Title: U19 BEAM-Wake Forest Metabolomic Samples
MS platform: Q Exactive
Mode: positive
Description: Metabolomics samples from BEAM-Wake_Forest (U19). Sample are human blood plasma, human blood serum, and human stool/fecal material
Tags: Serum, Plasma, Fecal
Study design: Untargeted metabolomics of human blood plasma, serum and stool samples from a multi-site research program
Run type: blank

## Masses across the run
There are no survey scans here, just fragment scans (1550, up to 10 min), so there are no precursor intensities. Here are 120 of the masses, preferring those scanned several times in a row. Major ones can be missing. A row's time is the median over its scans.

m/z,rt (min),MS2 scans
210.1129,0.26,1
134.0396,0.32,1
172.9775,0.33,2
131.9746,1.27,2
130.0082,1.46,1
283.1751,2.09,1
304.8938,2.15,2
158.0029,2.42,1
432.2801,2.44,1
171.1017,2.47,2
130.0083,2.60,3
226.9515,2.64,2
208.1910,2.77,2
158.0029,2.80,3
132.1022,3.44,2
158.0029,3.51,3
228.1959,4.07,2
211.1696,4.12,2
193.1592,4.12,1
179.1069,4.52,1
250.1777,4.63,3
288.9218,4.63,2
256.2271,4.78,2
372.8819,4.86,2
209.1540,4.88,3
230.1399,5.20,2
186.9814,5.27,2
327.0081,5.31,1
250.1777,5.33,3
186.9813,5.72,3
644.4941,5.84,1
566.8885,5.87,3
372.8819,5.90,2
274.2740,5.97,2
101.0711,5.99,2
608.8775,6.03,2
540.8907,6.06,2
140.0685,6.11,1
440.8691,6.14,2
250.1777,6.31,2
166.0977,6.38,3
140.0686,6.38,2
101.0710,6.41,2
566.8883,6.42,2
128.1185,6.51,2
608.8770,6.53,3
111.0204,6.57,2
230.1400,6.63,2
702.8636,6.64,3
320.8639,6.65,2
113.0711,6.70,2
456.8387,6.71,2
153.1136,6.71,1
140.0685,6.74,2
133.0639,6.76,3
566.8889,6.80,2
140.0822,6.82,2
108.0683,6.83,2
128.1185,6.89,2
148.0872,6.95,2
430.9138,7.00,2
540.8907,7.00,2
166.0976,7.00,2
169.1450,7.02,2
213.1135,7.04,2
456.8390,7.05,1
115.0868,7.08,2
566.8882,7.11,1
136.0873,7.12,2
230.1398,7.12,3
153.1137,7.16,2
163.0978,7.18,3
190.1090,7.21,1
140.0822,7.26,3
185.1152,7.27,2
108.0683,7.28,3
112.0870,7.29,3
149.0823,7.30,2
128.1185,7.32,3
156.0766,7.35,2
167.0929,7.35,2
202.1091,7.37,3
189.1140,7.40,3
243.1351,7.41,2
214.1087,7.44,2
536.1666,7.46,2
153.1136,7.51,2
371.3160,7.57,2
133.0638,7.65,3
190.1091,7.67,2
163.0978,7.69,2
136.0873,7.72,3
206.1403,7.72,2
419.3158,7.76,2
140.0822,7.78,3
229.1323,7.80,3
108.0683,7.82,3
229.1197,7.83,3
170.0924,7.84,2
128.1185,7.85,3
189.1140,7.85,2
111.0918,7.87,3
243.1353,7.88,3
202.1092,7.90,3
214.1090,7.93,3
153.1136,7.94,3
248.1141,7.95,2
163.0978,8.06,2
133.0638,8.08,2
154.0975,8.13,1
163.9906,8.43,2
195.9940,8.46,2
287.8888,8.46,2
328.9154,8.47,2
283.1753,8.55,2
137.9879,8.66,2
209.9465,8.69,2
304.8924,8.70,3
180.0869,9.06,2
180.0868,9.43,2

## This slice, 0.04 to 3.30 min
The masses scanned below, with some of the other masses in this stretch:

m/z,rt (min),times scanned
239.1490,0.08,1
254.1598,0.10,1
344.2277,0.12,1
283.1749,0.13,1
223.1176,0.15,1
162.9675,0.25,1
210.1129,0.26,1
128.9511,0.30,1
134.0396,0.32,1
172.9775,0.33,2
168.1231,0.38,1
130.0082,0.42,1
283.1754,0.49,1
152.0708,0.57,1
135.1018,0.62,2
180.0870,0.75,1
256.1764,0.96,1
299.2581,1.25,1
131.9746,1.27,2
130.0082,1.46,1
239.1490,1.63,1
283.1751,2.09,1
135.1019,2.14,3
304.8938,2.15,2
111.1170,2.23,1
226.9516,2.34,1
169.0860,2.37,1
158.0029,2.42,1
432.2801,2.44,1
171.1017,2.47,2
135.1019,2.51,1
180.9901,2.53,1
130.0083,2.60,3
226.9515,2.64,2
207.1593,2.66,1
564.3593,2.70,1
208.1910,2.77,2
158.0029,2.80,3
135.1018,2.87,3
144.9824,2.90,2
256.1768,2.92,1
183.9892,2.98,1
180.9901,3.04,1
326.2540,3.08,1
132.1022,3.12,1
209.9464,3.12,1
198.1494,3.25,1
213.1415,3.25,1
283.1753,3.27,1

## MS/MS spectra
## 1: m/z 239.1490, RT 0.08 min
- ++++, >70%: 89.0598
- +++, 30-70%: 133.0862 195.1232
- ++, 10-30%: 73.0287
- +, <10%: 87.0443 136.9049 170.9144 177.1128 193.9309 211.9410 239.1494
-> The ion is C10H23O6+. Likely class: Organooxygen compounds. Possibly formed in the source.
Peak assignments:
- 73.0287 C3H5O2+
- 87.0443 C4H7O2+
- 89.0598 C4H9O2+ (C6H14O4 lost)
- 133.0862 C6H13O3+ (C4H10O3 lost)
- 177.1128 C8H17O4+ (C2H6O2 lost)
- 195.1232 C8H19O5+ (C2H4O lost)
- 239.1494 C10H23O6+ precursor

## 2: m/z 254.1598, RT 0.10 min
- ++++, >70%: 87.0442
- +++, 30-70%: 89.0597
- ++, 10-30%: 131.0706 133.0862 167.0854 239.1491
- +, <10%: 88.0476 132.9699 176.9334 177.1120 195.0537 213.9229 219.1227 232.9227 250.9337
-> Ion C10H24NO6+, likely [M+NH4]+ of C10H20O6; structure open.
Peak assignments:
- 87.0442 C4H7O2+
- 89.0597 C4H9O2+ (C6H15NO4 lost)
- 131.0706 C6H11O3+
- 133.0862 C6H13O3+ (C4H11NO3 lost)
- 177.1120 C8H17O4+ (C2H7NO2 lost)
- 219.1227 C10H19O5+ (H2O + NH3 lost)

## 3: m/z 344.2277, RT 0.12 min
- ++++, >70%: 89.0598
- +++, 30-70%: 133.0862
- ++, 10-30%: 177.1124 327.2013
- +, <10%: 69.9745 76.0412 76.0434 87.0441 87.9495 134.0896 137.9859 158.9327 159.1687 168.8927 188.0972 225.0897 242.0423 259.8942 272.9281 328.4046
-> [M+NH4]+ of C14H30O8; best candidate, uncertain: heptaethylene glycol, OCCOCCOCCOCCOCCOCCOCCO. Another ion of the same compound would help confirm this.
Peak assignments:
- 87.0441 C4H7O2+
- 89.0598 C4H9O2+
- 133.0862 C6H13O3+
- 177.1124 C8H17O4+
- 327.2013 C14H31O8+ (NH3 lost)

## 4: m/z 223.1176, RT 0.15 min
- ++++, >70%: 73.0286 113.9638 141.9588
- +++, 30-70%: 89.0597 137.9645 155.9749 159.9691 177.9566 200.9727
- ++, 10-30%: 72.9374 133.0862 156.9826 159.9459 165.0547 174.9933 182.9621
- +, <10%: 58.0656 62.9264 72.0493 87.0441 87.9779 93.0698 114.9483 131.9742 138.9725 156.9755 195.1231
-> The ion is C9H19O6+. Some main peaks are unassigned, so the spectrum may be mixed.

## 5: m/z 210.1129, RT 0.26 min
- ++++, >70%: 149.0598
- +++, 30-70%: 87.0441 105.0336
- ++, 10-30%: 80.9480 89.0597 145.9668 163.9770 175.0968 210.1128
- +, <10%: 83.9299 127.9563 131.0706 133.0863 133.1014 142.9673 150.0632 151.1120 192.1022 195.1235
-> The ion is C11H16NO3+.
Peak assignments:
- 87.0441 C4H7O2+ (C7H9NO lost)
- 105.0336 C7H5O+ (C4H11NO2 lost)
- 131.0706 C6H11O3+ (C5H5N lost)
- 133.1014 C10H13+ (CH3NO3 lost)
- 149.0598 C9H9O2+ (C2H7NO lost)
- 151.1120 C10H15O+ (CHNO2 lost)
- 192.1022 C11H14NO2+ (H2O lost)
- 210.1128 C11H16NO3+ precursor

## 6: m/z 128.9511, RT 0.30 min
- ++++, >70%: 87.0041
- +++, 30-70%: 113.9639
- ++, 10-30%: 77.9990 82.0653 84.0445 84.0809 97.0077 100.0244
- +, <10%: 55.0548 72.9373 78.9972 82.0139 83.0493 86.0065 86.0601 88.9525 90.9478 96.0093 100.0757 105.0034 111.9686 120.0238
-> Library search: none. No confident formula.

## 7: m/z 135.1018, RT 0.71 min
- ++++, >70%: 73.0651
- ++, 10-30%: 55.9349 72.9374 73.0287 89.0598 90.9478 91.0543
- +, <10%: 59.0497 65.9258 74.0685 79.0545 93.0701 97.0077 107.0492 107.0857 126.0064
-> Ion C6H15O3+, likely [M+H]+ of C6H14O3; structure open. Likely class: Organooxygen compounds.
Peak assignments:
- 59.0497 C3H7O+ (C3H8O2 lost)
- 73.0287 C3H5O2+
- 73.0651 C4H9O+ (C2H6O2 lost)
- 89.0598 C4H9O2+ (C2H6O lost)

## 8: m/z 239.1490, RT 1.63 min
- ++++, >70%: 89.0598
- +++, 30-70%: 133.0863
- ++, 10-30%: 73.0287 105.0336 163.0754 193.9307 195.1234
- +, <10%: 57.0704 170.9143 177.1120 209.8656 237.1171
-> Ion C10H23O6+, likely [M+H]+ of C10H22O6; structure open. Likely class: Organooxygen compounds.
Peak assignments:
- 57.0704 C4H9+ (C6H14O6 lost)
- 73.0287 C3H5O2+
- 89.0598 C4H9O2+ (C6H14O4 lost)
- 105.0336 C7H5O+
- 133.0863 C6H13O3+ (C4H10O3 lost)
- 177.1120 C8H17O4+ (C2H6O2 lost)
- 195.1234 C8H19O5+ (C2H4O lost)

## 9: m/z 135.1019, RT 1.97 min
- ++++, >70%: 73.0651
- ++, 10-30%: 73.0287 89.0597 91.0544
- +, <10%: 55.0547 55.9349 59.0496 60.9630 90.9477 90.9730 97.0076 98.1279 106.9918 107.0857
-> Likely 2-(2-Ethoxyethoxy)ethanol, CCOCCOCCO (C6H14O3, [M+H]+). This scan alone may not settle the call.
Possible structures for C6H14O3 [M+H]+ (probability):
- 0.77 2-(2-Ethoxyethoxy)ethanol, CCOCCOCCO
- 0.23 something else
Peak assignments:
- 55.0547 C4H7+
- 59.0496 C3H7O+ (C3H8O2 lost)
- 73.0287 C3H5O2+
- 73.0651 C4H9O+ (C2H6O2 lost)
- 89.0597 C4H9O2+ (C2H6O lost)

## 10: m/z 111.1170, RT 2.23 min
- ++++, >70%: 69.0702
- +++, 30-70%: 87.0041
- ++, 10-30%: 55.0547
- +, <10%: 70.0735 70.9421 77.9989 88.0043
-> The ion is C8H15+.
Peak assignments:
- 55.0547 C4H7+ (C4H8 lost)
- 69.0702 C5H9+ (C3H6 lost)

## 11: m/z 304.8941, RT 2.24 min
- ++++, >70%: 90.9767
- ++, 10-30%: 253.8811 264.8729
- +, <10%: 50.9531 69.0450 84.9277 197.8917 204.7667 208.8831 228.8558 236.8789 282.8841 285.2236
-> Reads as inorganic or metal-containing ion.

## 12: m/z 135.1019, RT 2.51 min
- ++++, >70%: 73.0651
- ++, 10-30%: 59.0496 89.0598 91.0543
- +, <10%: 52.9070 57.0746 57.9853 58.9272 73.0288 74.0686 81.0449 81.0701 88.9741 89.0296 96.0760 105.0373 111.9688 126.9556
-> Likely 2-(2-Ethoxyethoxy)ethanol, CCOCCOCCO (C6H14O3, [M+H]+). This scan alone may not settle the call.
Possible structures for C6H14O3 [M+H]+ (probability):
- 0.77 2-(2-Ethoxyethoxy)ethanol, CCOCCOCCO
- 0.23 something else
Peak assignments:
- 59.0496 C3H7O+ (C3H8O2 lost)
- 73.0288 C3H5O2+
- 73.0651 C4H9O+ (C2H6O2 lost)
- 81.0701 C6H9+ (3 H2O lost)
- 89.0598 C4H9O2+ (C2H6O lost)

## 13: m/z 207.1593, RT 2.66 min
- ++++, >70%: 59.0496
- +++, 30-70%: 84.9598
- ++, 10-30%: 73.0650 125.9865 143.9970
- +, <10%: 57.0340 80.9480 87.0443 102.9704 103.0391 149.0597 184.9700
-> Ion C10H23O4+, likely [M+H]+ of C10H22O4; structure open. Likely class: Organooxygen compounds.
Peak assignments:
- 57.0340 C3H5O+
- 59.0496 C3H7O+ (C7H16O3 lost)
- 73.0650 C4H9O+ (C6H14O3 lost)
- 87.0443 C4H7O2+
- 103.0391 C4H7O3+

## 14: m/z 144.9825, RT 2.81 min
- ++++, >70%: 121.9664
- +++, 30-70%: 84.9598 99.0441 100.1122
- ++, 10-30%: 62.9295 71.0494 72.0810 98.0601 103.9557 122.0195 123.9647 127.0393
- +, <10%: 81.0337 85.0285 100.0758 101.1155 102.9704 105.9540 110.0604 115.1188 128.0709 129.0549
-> Reads as inorganic or metal-containing ion. This scan alone may not settle the call.

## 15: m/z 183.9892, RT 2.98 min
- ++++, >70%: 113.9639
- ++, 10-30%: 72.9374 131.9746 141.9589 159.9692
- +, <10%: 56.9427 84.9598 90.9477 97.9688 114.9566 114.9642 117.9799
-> Reads as inorganic or metal-containing ion.

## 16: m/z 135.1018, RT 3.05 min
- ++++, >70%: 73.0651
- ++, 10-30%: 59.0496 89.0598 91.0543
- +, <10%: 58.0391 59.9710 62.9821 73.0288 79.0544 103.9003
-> Ion C6H15O3+, likely [M+H]+ of C6H14O3; structure open. Likely class: Organooxygen compounds.
Possible structures for C6H14O3 [M+H]+ (probability):
- 0.61 2-(2-Ethoxyethoxy)ethanol, CCOCCOCCO
- 0.39 something else
Peak assignments:
- 59.0496 C3H7O+ (C3H8O2 lost)
- 73.0288 C3H5O2+
- 73.0651 C4H9O+ (C2H6O2 lost)
- 89.0598 C4H9O2+ (C2H6O lost)

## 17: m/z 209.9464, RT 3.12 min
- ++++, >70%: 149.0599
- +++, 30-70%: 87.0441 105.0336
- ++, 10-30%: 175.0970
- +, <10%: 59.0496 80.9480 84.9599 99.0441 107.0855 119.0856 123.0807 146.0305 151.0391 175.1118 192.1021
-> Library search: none. No confident formula.

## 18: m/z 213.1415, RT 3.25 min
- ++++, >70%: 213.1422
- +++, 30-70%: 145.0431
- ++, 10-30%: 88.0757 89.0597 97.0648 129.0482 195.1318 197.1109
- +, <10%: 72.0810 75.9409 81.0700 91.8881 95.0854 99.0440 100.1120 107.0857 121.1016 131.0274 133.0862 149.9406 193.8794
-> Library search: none. No confident formula. Neutral losses: H2O to 195.1318. By mass alone: 121.1016 C9H13+, 107.0857 C8H11+, 100.1120 C6H14N+, 95.0854 C7H11+, 81.0700 C6H9+, 72.0810 C4H10N+.

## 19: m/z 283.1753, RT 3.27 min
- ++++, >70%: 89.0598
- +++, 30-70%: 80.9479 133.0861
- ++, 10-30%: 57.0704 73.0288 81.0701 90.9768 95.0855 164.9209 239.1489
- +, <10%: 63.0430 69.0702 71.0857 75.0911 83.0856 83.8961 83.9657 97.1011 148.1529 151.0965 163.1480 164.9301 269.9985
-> Likely Hexaethylene glycol, OCCOCCOCCOCCOCCOCCO or a close isomer (C12H26O7, [M+H]+). Likely class: Organooxygen compounds.
Possible structures for C12H26O7 [M+H]+ (probability):
- 0.43 Hexaethylene glycol, OCCOCCOCCOCCOCCOCCO
- 0.57 something else
Peak assignments:
- 57.0704 C4H9+
- 69.0702 C5H9+
- 71.0857 C5H11+
- 73.0288 C3H5O2+
- 81.0701 C6H9+
- 83.0856 C6H11+
- 89.0598 C4H9O2+ (C8H18O5 lost)
- 95.0855 C7H11+
- 97.1011 C7H13+
- 133.0861 C6H13O3+ (C6H14O4 lost)
- 151.0965 C6H15O4+ (C6H12O3 lost)
- 239.1489 C10H23O6+ (C2H4O lost)

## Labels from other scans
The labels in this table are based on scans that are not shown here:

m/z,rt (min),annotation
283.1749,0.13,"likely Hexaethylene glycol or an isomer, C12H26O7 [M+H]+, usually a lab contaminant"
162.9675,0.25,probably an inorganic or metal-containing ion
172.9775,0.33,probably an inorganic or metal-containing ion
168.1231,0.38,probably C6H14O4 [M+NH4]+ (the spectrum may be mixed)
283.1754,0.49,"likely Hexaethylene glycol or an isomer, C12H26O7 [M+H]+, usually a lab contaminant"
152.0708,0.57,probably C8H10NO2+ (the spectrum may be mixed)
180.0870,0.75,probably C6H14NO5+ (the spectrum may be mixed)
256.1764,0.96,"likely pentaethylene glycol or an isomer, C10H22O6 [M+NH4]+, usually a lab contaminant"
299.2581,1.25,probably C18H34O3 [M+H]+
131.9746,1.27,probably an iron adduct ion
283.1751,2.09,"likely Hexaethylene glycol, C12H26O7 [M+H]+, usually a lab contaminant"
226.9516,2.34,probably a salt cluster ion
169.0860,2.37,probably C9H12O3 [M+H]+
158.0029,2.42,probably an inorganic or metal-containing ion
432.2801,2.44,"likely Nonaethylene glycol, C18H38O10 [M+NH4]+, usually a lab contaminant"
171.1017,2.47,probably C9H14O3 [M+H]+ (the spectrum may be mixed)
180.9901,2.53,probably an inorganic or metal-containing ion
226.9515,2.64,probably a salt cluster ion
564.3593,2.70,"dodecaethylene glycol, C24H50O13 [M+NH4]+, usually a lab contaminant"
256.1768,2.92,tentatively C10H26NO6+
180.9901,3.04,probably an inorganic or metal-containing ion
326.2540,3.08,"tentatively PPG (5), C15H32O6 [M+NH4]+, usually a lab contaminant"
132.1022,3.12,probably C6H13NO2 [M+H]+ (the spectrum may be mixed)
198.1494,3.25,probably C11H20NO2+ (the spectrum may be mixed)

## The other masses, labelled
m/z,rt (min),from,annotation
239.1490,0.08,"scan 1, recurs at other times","C10H23O6+ (perhaps background, or a peak's tail)"
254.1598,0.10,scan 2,probably C10H20O6 [M+NH4]+
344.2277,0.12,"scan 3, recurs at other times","tentatively heptaethylene glycol, C14H30O8 [M+NH4]+, usually a lab contaminant (perhaps background, or a peak's tail)"
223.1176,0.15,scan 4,probably C9H19O6+ (the spectrum may be mixed)
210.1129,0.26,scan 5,C11H16NO3+
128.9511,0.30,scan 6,not assigned
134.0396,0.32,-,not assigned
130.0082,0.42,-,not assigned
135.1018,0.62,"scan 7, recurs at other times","probably C6H14O3 [M+H]+ (perhaps background, or a peak's tail)"
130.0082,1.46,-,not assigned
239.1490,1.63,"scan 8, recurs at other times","probably C10H22O6 [M+H]+ (perhaps background, or a peak's tail)"
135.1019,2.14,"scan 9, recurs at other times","likely 2-(2-Ethoxyethoxy)ethanol, C6H14O3 [M+H]+, usually a lab contaminant (perhaps background, or a peak's tail)"
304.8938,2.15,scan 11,probably an inorganic or metal-containing ion
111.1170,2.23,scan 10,C8H15+
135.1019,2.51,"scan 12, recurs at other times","likely 2-(2-Ethoxyethoxy)ethanol, C6H14O3 [M+H]+, usually a lab contaminant (perhaps background, or a peak's tail)"
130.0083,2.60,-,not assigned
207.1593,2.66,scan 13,probably C10H22O4 [M+H]+
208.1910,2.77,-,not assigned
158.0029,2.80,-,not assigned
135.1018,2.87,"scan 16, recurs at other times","probably C6H14O3 [M+H]+ (perhaps background, or a peak's tail)"
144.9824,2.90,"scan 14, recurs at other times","probably an inorganic or metal-containing ion (perhaps background, or a peak's tail)"
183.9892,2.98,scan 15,probably an inorganic or metal-containing ion
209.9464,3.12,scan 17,not assigned
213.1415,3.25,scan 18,not assigned
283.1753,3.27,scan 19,"likely Hexaethylene glycol or an isomer, C12H26O7 [M+H]+, usually a lab contaminant"